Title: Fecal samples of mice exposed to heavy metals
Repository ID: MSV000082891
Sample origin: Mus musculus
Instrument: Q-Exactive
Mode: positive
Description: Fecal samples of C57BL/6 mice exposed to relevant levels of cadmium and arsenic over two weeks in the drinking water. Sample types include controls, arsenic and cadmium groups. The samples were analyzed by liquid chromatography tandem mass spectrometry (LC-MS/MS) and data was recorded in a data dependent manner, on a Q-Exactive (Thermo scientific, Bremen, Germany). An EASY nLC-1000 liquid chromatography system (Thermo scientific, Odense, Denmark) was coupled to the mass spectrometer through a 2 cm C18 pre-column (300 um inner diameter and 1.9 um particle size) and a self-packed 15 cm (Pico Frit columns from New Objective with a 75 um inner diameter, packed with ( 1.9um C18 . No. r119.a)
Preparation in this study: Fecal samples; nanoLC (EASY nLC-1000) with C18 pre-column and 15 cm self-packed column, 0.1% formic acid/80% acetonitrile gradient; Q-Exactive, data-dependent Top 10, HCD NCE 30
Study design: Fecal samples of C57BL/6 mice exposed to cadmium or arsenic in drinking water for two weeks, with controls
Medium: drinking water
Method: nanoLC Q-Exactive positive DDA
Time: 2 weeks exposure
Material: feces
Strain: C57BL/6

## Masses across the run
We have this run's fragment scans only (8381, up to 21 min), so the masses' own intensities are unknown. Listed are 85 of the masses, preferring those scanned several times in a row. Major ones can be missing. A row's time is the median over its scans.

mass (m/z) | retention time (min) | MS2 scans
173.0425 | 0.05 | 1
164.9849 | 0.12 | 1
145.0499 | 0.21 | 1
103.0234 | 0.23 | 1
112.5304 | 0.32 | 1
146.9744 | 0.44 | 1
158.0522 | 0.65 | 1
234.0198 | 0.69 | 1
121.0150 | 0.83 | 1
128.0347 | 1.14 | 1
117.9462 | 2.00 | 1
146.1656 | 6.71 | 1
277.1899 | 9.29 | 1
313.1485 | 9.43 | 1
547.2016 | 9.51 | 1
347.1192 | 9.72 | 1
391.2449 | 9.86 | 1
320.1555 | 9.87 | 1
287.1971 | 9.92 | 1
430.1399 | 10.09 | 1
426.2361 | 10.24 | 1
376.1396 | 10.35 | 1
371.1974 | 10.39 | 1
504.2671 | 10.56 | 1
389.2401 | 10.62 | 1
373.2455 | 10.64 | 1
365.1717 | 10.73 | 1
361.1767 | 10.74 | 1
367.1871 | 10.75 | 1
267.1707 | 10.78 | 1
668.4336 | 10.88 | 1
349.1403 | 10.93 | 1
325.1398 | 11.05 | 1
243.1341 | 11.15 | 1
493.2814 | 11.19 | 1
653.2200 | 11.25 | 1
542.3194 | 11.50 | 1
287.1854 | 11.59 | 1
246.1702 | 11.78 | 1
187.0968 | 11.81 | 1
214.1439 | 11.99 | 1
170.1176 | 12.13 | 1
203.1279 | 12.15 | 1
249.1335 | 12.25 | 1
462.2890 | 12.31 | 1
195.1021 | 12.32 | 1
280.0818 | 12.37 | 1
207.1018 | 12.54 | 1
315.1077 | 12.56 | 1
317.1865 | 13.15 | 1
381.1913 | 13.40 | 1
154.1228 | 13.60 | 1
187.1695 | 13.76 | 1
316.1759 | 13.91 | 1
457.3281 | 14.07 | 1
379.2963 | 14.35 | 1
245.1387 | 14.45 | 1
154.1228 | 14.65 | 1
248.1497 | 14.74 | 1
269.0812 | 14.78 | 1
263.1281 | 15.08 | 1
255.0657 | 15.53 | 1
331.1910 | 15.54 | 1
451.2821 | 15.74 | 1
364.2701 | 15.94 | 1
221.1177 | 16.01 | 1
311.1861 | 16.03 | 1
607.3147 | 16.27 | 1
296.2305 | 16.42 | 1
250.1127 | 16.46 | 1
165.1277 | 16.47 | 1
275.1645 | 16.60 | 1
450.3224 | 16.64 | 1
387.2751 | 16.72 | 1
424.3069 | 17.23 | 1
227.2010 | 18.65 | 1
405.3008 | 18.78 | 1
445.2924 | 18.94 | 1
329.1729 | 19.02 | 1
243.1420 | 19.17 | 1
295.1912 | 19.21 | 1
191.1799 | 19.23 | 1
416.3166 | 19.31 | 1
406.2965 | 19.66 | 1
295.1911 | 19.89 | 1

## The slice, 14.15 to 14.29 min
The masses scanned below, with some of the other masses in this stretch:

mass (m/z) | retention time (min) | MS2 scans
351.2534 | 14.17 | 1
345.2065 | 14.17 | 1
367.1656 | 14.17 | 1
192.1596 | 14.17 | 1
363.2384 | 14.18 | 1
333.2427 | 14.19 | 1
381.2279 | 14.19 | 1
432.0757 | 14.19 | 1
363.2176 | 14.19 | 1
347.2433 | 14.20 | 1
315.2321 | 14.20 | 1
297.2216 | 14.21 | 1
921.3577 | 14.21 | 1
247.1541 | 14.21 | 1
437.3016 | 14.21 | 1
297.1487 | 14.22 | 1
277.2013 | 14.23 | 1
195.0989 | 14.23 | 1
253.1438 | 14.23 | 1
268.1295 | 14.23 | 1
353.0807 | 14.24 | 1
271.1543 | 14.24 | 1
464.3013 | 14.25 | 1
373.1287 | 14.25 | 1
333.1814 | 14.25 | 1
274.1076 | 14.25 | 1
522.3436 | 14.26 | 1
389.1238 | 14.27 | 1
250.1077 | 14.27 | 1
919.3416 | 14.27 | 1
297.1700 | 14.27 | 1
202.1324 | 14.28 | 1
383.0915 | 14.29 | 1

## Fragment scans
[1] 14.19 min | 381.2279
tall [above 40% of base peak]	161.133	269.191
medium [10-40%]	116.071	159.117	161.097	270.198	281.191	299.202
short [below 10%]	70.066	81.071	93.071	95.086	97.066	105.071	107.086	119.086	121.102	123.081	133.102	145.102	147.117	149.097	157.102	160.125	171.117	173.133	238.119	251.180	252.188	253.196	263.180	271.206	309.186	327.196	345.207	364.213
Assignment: Ion C21H33O6+, likely [M+H]+ of C21H32O6; structure open. Confidence 0.89. Likely class: Steroids and steroid derivatives.
Structure candidates for C21H32O6 [M+H]+, most likely first: CC12CCC(O)CC1CCC1C2C(=O)CC2(C)C1CCC2(O)C(O)C(=O)O (14%) | CC12CCC(=O)CC1CCC1C3CC(O)C(C(O)C(=O)O)C3(C)CC(O)C12 (5%) | CC12CCC(O)CC1C(O)CC1C2C(=O)CC2(C)C1CCC2(O)C(=O)CO (4%) | not listed (77%)
Assigned peaks: 345.207 C21H29O4+ (loss of 2 H2O) | 327.196 C21H27O3+ (loss of 3 H2O) | 309.186 C21H25O2+ | 299.202 C20H27O2+ | 281.191 C20H25O+ | 271.206 C19H27O+ (loss of C2H6O5) | 270.198 C19H26O+• | 269.191 C19H25O+ | 263.180 C20H23+ | 253.196 C19H25+ | 251.180 C19H23+ | 171.117 C13H15+ | 161.133 C12H17+ | 161.097 C11H13O+ | 159.117 C12H15+ | 157.102 C12H13+ | 149.097 C10H13O+ | 147.117 C11H15+ | 145.102 C11H13+ | 123.081 C8H11O+ | 119.086 C9H11+ | 107.086 C8H11+ | 105.071 C8H9+ | 97.066 C6H9O+ | 95.086 C7H11+

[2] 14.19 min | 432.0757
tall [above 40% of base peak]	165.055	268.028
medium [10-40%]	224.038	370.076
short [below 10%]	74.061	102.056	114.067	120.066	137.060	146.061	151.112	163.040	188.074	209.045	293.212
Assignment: Formula candidates: C20H18NO8S+ 0.84. Under C20H18NO8S+: fragment formulas: 370.076 C19H16NO5S+, 268.028 C11H10NO5S+, 224.038 C10H10NO3S+, 209.045 C10H9O5+, 165.055 C9H9O3+, 146.061 C9H8NO+, 120.066 C4H10NO3+.

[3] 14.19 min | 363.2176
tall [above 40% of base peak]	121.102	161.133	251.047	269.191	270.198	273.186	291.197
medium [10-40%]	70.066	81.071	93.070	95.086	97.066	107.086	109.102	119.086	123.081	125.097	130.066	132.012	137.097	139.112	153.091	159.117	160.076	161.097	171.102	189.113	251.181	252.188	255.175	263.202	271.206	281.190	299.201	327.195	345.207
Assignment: Neutral losses: CH2O2 + H2O to 299.201. Fragments with one fitting formula: 161.133 C12H17+, 159.117 C12H15+, 137.097 C9H13O+, 130.066 C9H8N+, 125.097 C8H13O+, 123.081 C8H11O+, 121.102 C9H13+, 119.086 C9H11+, 109.102 C8H13+, 107.086 C8H11+, 97.066 C6H9O+, 95.086 C7H11+, 93.070 C7H9+, 81.071 C6H9+, 70.066 C4H8N+. Commonly read as 130.066 (indole methylene), 70.066 (proline immonium), though other structures fit.

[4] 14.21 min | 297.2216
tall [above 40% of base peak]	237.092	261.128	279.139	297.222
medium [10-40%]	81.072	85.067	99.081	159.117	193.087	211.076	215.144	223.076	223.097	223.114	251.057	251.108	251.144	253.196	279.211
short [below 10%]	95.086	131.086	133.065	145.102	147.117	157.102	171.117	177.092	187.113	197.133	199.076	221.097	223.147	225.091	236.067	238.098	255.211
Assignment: Neutral losses: H2O to 279.211. Fragments with one fitting formula: 171.117 C13H15+, 159.117 C12H15+, 157.102 C12H13+, 147.117 C11H15+, 145.102 C11H13+, 131.086 C10H11+, 99.081 C6H11O+, 95.086 C7H11+.

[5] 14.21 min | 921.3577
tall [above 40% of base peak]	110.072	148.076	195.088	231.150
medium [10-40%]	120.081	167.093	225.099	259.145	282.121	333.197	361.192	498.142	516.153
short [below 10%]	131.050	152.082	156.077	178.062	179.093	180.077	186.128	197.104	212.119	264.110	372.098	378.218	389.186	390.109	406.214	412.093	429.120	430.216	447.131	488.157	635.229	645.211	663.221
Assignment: Ion C42H53N10O12S+, likely [M+H]+ of C42H52N10O12S; structure open. Confidence 0.72. Likely class: Carboxylic acids and derivatives.
Assigned peaks: 259.145 C15H19N2O2+ | 231.150 C14H19N2O+ | 195.088 C8H11N4O2+ | 186.128 C13H16N+ | 156.077 C6H10N3O2+ | 152.082 C7H10N3O+ | 148.076 C9H10NO+ | 120.081 C8H10N+ | 110.072 C5H8N3+

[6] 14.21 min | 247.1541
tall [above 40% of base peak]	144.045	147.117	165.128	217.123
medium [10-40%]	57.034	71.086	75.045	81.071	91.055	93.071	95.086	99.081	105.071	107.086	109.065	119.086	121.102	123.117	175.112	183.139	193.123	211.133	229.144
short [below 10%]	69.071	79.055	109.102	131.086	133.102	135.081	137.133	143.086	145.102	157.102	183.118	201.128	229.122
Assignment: Ion C12H23O5+, likely [M+H]+ of C12H22O5; structure open. Confidence 0.89.
Assigned peaks: 229.144 C12H21O4+ (loss of H2O) | 193.123 C12H17O2+ (loss of 3 H2O) | 183.139 C11H19O2+ (loss of CH2O2 + H2O) | 175.112 C12H15O+ | 165.128 C11H17O+ | 157.102 C12H13+ | 147.117 C11H15+ | 145.102 C11H13+ | 143.086 C11H11+ | 137.133 C10H17+ (loss of C2H6O5) | 135.081 C9H11O+ | 133.102 C10H13+ | 131.086 C10H11+ | 123.117 C9H15+ (loss of C3H8O5) | 121.102 C9H13+ | 119.086 C9H11+ | 109.102 C8H13+ (loss of C4H10O5) | 109.065 C7H9O+ | 107.086 C8H11+ | 105.071 C8H9+ | 99.081 C6H11O+ (loss of C6H12O4) | 95.086 C7H11+ (loss of C5H12O5) | 93.071 C7H9+ | 91.055 C7H7+ | 81.071 C6H9+ (loss of C6H14O5) | 79.055 C6H7+ | 75.045 C3H7O2+ (loss of C9H16O3) | 71.086 C5H11+ (loss of C7H12O5) | 69.071 C5H9+ (loss of C7H14O5) | 57.034 C3H5O+ (loss of C9H18O4)

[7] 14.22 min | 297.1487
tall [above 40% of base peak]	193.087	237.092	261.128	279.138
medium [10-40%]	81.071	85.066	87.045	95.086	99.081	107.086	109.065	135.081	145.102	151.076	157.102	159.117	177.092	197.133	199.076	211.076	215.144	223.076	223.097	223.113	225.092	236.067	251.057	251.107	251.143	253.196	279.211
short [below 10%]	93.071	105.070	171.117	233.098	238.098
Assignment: Ion formula C19H21O3+; adduct and structure open. Confidence 0.99.
Assigned peaks: 279.138 C19H19O2+ (loss of H2O) | 261.128 C19H17O+ (loss of 2 H2O) | 251.107 C17H15O2+ (loss of C2H6O) | 237.092 C16H13O2+ (loss of C3H8O) | 233.098 C17H13O+ | 225.092 C15H13O2+ (loss of C4H8O) | 223.113 C16H15O+ (loss of C3H6O2) | 215.144 C15H19O+ (loss of C4H2O2) | 211.076 C14H11O2+ (loss of C5H10O) | 199.076 C13H11O2+ (loss of C6H10O) | 197.133 C15H17+ (loss of C4H4O3) | 193.087 C11H13O3+ (loss of C8H8) | 177.092 C11H13O2+ (loss of C8H8O) | 171.117 C13H15+ (loss of C6H6O3) | 159.117 C12H15+ (loss of C7H6O3) | 157.102 C12H13+ (loss of C7H8O3) | 151.076 C9H11O2+ (loss of C10H10O) | 145.102 C11H13+ (loss of C8H8O3) | 135.081 C9H11O+ (loss of C10H10O2) | 109.065 C7H9O+ (loss of C12H12O2) | 107.086 C8H11+ (loss of C11H10O3) | 105.070 C8H9+ (loss of C11H12O3) | 99.081 C6H11O+ (loss of C13H10O2) | 95.086 C7H11+ | 93.071 C7H9+ | 87.045 C4H7O2+ | 85.066 C5H9O+ | 81.071 C6H9+

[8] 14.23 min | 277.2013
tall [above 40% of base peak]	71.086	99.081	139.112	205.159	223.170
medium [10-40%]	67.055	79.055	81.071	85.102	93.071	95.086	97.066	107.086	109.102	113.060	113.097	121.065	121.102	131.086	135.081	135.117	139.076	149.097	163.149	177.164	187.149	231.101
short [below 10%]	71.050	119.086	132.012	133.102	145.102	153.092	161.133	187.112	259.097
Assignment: Ion C14H29O5+, likely [M+H]+ of C14H28O5; structure open. Confidence 0.98.
Assigned peaks: 223.170 C14H23O2+ (loss of 3 H2O) | 205.159 C14H21O+ | 187.149 C14H19+ | 177.164 C13H21+ | 163.149 C12H19+ | 161.133 C12H17+ | 149.097 C10H13O+ | 145.102 C11H13+ | 139.112 C9H15O+ | 139.076 C8H11O2+ | 135.117 C10H15+ | 135.081 C9H11O+ | 133.102 C10H13+ | 131.086 C10H11+ | 121.102 C9H13+ | 121.065 C8H9O+ | 119.086 C9H11+ | 113.097 C7H13O+ (loss of C7H16O4) | 113.060 C6H9O2+ | 109.102 C8H13+ | 107.086 C8H11+ | 99.081 C6H11O+ (loss of C8H18O4) | 97.066 C6H9O+ | 95.086 C7H11+ | 93.071 C7H9+ | 85.102 C6H13+ (loss of C8H16O5) | 81.071 C6H9+ | 79.055 C6H7+ | 71.086 C5H11+ | 71.050 C4H7O+ | 67.055 C5H7+

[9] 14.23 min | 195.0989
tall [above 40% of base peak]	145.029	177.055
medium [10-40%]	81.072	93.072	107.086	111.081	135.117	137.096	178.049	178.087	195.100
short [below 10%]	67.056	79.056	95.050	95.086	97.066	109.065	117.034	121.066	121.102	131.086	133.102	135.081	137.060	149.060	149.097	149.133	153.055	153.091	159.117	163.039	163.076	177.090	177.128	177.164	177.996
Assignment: Best ion formula, uncertain: C9H16NaO3+. Another ion of the same compound would help confirm this. Much of the strong signal is not assigned to this ion.

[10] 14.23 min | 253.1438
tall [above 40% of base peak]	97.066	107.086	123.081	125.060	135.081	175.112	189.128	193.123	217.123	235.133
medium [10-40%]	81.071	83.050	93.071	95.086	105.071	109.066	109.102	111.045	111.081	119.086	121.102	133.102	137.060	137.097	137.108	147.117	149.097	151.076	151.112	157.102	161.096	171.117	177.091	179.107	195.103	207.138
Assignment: Ion formula C14H21O4+; adduct and structure open. Confidence 0.99.
Assigned peaks: 217.123 C14H17O2+ (loss of 2 H2O) | 207.138 C13H19O2+ (loss of CH2O2) | 195.103 C11H15O3+ (loss of C3H6O) | 193.123 C12H17O2+ (loss of C2H4O2) | 189.128 C13H17O+ (loss of CH2O2 + H2O) | 179.107 C11H15O2+ (loss of C3H6O2) | 177.091 C11H13O2+ (loss of C3H8O2) | 175.112 C12H15O+ (loss of C2H6O3) | 171.117 C13H15+ | 161.096 C11H13O+ (loss of C3H8O3) | 157.102 C12H13+ | 151.112 C10H15O+ (loss of C4H6O3) | 151.076 C9H11O2+ (loss of C5H10O2) | 149.097 C10H13O+ (loss of C4H8O3) | 147.117 C11H15+ (loss of C3H6O4) | 137.097 C9H13O+ (loss of C5H8O3) | 137.060 C8H9O2+ (loss of C6H12O2) | 135.081 C9H11O+ (loss of C5H10O3) | 133.102 C10H13+ (loss of C4H8O4) | 125.060 C7H9O2+ (loss of C7H12O2) | 123.081 C8H11O+ (loss of C6H10O3) | 121.102 C9H13+ (loss of C5H8O4) | 119.086 C9H11+ (loss of C5H10O4) | 111.081 C7H11O+ (loss of C7H10O3) | 111.045 C6H7O2+ (loss of C8H14O2) | 109.102 C8H13+ (loss of C6H8O4) | 109.066 C7H9O+ (loss of C7H12O3) | 107.086 C8H11+ (loss of C6H10O4) | 105.071 C8H9+ (loss of C6H12O4) | 97.066 C6H9O+ (loss of C8H12O3) | 95.086 C7H11+ (loss of C7H10O4) | 93.071 C7H9+ (loss of C7H12O4) | 83.050 C5H7O+ (loss of C9H14O3) | 81.071 C6H9+ (loss of C8H12O4)

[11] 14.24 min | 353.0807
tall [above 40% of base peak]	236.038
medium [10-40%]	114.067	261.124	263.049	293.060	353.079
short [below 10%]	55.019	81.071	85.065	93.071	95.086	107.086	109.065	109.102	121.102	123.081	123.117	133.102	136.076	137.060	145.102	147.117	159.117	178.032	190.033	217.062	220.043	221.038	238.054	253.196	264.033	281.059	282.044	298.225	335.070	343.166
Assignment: Neutral losses: C2H4O2 to 293.060. Formula candidates: C15H17N2O6S+ 0.61. If right, neutral C15H16N2O6S, [M+H]+. Under C15H17N2O6S+: assigned ions: 293.060 C13H13N2O4S+, 282.044 C12H12NO5S+, 263.049 C12H11N2O3S+, 261.124 C14H17N2O3+, 238.054 C11H12NO3S+, 236.038 C11H10NO3S+, 220.043 C11H10NO2S+, 217.062 C11H9N2O3+, 190.033 C10H8NOS+, 137.060 C8H9O2+, 136.076 C8H10NO+, 133.102 C10H13+, 121.102 C9H13+, 109.102 C8H13+, 107.086 C8H11+, 95.086 C7H11+, 93.071 C7H9+, 85.065 C5H9O+, 81.071 C6H9+, 55.019 C3H3O+.

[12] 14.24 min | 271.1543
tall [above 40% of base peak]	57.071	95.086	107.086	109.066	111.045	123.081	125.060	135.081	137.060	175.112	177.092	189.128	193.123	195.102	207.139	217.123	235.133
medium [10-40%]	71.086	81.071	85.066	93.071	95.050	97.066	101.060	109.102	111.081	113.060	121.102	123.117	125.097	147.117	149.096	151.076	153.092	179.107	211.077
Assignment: Best ion formula, uncertain: C14H23O5+. Confidence 0.68.
Assigned peaks: 235.133 C14H19O3+ (loss of 2 H2O) | 217.123 C14H17O2+ (loss of 3 H2O) | 207.139 C13H19O2+ (loss of CH2O2 + H2O) | 195.102 C11H15O3+ (loss of C3H8O2) | 193.123 C12H17O2+ (loss of C2H6O3) | 189.128 C13H17O+ | 179.107 C11H15O2+ (loss of C3H8O3) | 177.092 C11H13O2+ | 175.112 C12H15O+ | 153.092 C9H13O2+ (loss of C5H10O3) | 151.076 C9H11O2+ (loss of C5H12O3) | 149.096 C10H13O+ (loss of C4H10O4) | 147.117 C11H15+ (loss of C3H8O5) | 137.060 C8H9O2+ (loss of C6H14O3) | 135.081 C9H11O+ (loss of C5H12O4) | 125.097 C8H13O+ (loss of C6H10O4) | 125.060 C7H9O2+ (loss of C7H14O3) | 123.117 C9H15+ (loss of C5H8O5) | 123.081 C8H11O+ (loss of C6H12O4) | 121.102 C9H13+ (loss of C5H10O5) | 113.060 C6H9O2+ (loss of C8H14O3) | 111.081 C7H11O+ (loss of C7H12O4) | 111.045 C6H7O2+ (loss of C8H16O3) | 109.102 C8H13+ (loss of C6H10O5) | 109.066 C7H9O+ (loss of C7H14O4) | 107.086 C8H11+ (loss of C6H12O5) | 101.060 C5H9O2+ (loss of C9H14O3) | 97.066 C6H9O+ (loss of C8H14O4) | 95.086 C7H11+ (loss of C7H12O5) | 95.050 C6H7O+ (loss of C8H16O4) | 93.071 C7H9+ (loss of C7H14O5) | 85.066 C5H9O+ (loss of C9H14O4) | 81.071 C6H9+ (loss of C8H14O5) | 71.086 C5H11+ | 57.071 C4H9+

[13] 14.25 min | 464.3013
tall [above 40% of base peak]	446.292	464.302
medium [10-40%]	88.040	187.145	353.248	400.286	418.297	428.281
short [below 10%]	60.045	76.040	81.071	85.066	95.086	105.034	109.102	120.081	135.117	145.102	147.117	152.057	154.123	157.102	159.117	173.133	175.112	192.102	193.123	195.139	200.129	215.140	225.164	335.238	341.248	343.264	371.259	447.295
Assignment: Ion formula C26H42NO6+; adduct and structure open. Confidence 0.99. Likely class: Steroids and steroid derivatives.
Assigned peaks: 464.302 precursor | 446.292 C26H40NO5+ (loss of H2O) | 428.281 C26H38NO4+ (loss of 2 H2O) | 418.297 C25H40NO4+ (loss of CH2O2) | 400.286 C25H38NO3+ (loss of CH2O2 + H2O) | 371.259 C24H35O3+ (loss of C2H7NO3) | 353.248 C24H33O2+ | 341.248 C23H33O2+ (loss of C3H9NO4) | 335.238 C24H31O+ | 200.129 C10H18NO3+ | 159.117 C12H15+ | 152.057 C4H10NO5+ | 88.040 C3H6NO2+ | 85.066 C5H9O+

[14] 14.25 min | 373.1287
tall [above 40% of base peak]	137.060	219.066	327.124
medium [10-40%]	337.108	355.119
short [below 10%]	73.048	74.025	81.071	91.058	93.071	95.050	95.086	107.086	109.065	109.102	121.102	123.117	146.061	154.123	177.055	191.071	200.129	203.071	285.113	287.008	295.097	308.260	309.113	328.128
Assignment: Ion C20H21O7+, likely [M+H]+ of C20H20O7; structure open. Confidence 0.81.
Assigned peaks: 355.119 C20H19O6+ (loss of H2O) | 337.108 C20H17O5+ (loss of 2 H2O) | 327.124 C19H19O5+ (loss of CH2O2) | 309.113 C19H17O4+ (loss of CH2O2 + H2O) | 285.113 C17H17O4+ (loss of C3H4O3) | 219.066 C12H11O4+ (loss of C8H10O3) | 203.071 C12H11O3+ (loss of C8H10O4) | 191.071 C11H11O3+ (loss of C9H10O4) | 137.060 C8H9O2+

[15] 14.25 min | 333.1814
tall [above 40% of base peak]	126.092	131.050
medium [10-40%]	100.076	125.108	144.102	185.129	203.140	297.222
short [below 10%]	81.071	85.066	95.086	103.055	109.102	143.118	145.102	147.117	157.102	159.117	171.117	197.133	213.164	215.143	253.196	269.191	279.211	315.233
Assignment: Ion C18H25N2O4+, likely [M+H]+ of C18H24N2O4; structure open. Confidence 0.92. Likely class: Cinnamic acids and derivatives.
Assigned peaks: 203.140 C9H19N2O3+ (loss of C9H6O) | 185.129 C9H17N2O2+ (loss of C9H8O2) | 144.102 C7H14NO2+ (loss of C11H11NO2) | 143.118 C7H15N2O+ (loss of C11H10O3) | 131.050 C9H7O+ | 126.092 C7H12NO+ | 125.108 C7H13N2+ | 103.055 C8H7+ | 100.076 C5H10NO+

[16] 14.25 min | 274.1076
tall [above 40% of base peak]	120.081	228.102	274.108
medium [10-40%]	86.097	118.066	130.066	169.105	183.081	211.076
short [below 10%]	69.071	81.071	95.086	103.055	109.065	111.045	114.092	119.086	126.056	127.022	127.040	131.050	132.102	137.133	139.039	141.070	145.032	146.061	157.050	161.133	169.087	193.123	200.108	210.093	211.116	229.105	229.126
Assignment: Ion C15H16NO4+, likely [M+H]+ of C15H15NO4; structure open. Confidence 0.91. Likely class: Carboxylic acids and derivatives.
Assigned peaks: 274.108 precursor | 228.102 C14H14NO2+ (loss of CH2O2) | 211.076 C14H11O2+ (loss of CH5NO2) | 200.108 C13H14NO+ (loss of C2H2O3) | 183.081 C13H11O+ (loss of C2H5NO3) | 157.050 C7H9O4+ (loss of C8H7N) | 141.070 C11H9+ (loss of C4H7NO4) | 131.050 C9H7O+ (loss of C6H9NO3) | 130.066 C9H8N+ (loss of C6H8O4) | 126.056 C6H8NO2+ (loss of C9H8O2) | 120.081 C8H10N+ (loss of C7H6O4) | 118.066 C8H8N+ (loss of C7H8O4) | 111.045 C6H7O2+ (loss of C9H9NO2) | 109.065 C7H9O+ (loss of C8H7NO3) | 95.086 C7H11+ (loss of C8H5NO4) | 81.071 C6H9+ (loss of C9H7NO4) | 69.071 C5H9+

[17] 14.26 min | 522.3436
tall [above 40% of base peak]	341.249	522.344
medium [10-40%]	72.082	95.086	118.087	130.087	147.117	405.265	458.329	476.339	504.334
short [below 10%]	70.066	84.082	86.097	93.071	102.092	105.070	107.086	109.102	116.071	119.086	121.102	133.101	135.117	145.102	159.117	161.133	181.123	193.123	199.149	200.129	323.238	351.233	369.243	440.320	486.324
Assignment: Ion formula C29H48NO7+; adduct and structure open. Confidence 0.99.
Assigned peaks: 522.344 precursor | 504.334 C29H46NO6+ (loss of H2O) | 486.324 C29H44NO5+ (loss of 2 H2O) | 476.339 C28H46NO5+ (loss of CH2O2) | 458.329 C28H44NO4+ (loss of CH2O2 + H2O) | 440.320 C28H42NO3+ | 405.265 C24H37O5+ (loss of C5H11NO2) | 341.249 C23H33O2+ (loss of C6H15NO5) | 200.129 C10H18NO3+ | 199.149 C15H19+ | 193.123 C12H17O2+ | 181.123 C11H17O2+ | 161.133 C12H17+ | 159.117 C12H15+ | 147.117 C11H15+ | 145.102 C11H13+ | 135.117 C10H15+ | 133.101 C10H13+ | 130.087 C6H12NO2+ | 121.102 C9H13+ | 119.086 C9H11+ | 118.087 C5H12NO2+ | 116.071 C5H10NO2+ | 109.102 C8H13+ | 107.086 C8H11+ | 105.070 C8H9+ | 102.092 C5H12NO+ | 95.086 C7H11+ | 93.071 C7H9+ | 86.097 C5H12N+ | 84.082 C5H10N+ | 72.082 C4H10N+ | 70.066 C4H8N+

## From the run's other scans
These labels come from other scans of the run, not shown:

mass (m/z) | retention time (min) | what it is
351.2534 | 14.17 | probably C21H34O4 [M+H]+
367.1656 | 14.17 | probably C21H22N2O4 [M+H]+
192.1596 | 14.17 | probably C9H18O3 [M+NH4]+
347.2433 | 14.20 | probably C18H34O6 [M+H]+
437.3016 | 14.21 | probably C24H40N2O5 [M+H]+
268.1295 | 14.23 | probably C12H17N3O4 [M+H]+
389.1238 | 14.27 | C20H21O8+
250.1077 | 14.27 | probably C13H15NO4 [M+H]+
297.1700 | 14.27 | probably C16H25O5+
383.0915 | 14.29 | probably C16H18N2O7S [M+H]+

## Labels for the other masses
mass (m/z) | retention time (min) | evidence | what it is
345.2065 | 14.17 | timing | probably [M+H-2H2O]+ of the molecule that gives 381.2279 (C21H32O6)
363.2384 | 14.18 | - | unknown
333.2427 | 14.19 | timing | probably [M+H-H2O]+ of the molecule that gives 351.2534 (C21H34O4)
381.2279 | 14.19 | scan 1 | probably C21H32O6 [M+H]+
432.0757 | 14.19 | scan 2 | unknown
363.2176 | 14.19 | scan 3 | unknown
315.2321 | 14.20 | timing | probably [M+H-2H2O]+ of the molecule that gives 351.2534 (C21H34O4)
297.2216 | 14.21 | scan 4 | unknown
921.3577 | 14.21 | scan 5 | probably C42H52N10O12S [M+H]+
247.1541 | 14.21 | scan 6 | probably C12H22O5 [M+H]+
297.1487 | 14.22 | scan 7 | C19H21O3+
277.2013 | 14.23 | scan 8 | probably C14H28O5 [M+H]+
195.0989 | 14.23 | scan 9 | tentatively C9H16NaO3+ (the spectrum may be mixed)
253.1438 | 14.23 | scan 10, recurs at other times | C14H21O4+ (perhaps background, or a peak's tail)
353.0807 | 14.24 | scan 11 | unknown
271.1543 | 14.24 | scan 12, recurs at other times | tentatively C14H23O5+ (perhaps background, or a peak's tail)
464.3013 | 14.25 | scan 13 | C26H42NO6+
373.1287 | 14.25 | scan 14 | probably C20H20O7 [M+H]+
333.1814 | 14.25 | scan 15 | probably C18H24N2O4 [M+H]+
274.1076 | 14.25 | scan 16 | probably C15H15NO4 [M+H]+
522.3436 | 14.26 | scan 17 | C29H48NO7+
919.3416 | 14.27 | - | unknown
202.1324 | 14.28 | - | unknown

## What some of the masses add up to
- At 14.17 min, 3 masses probably come from one molecule, C21H34O4: 351.2534 [M+H]+, 333.2427 [M+H-H2O]+ and 315.2321 [M+H-2H2O]+.
- At 14.19 min, 2 masses probably come from one molecule, C21H32O6: 381.2279 [M+H]+ and 345.2065 [M+H-2H2O]+.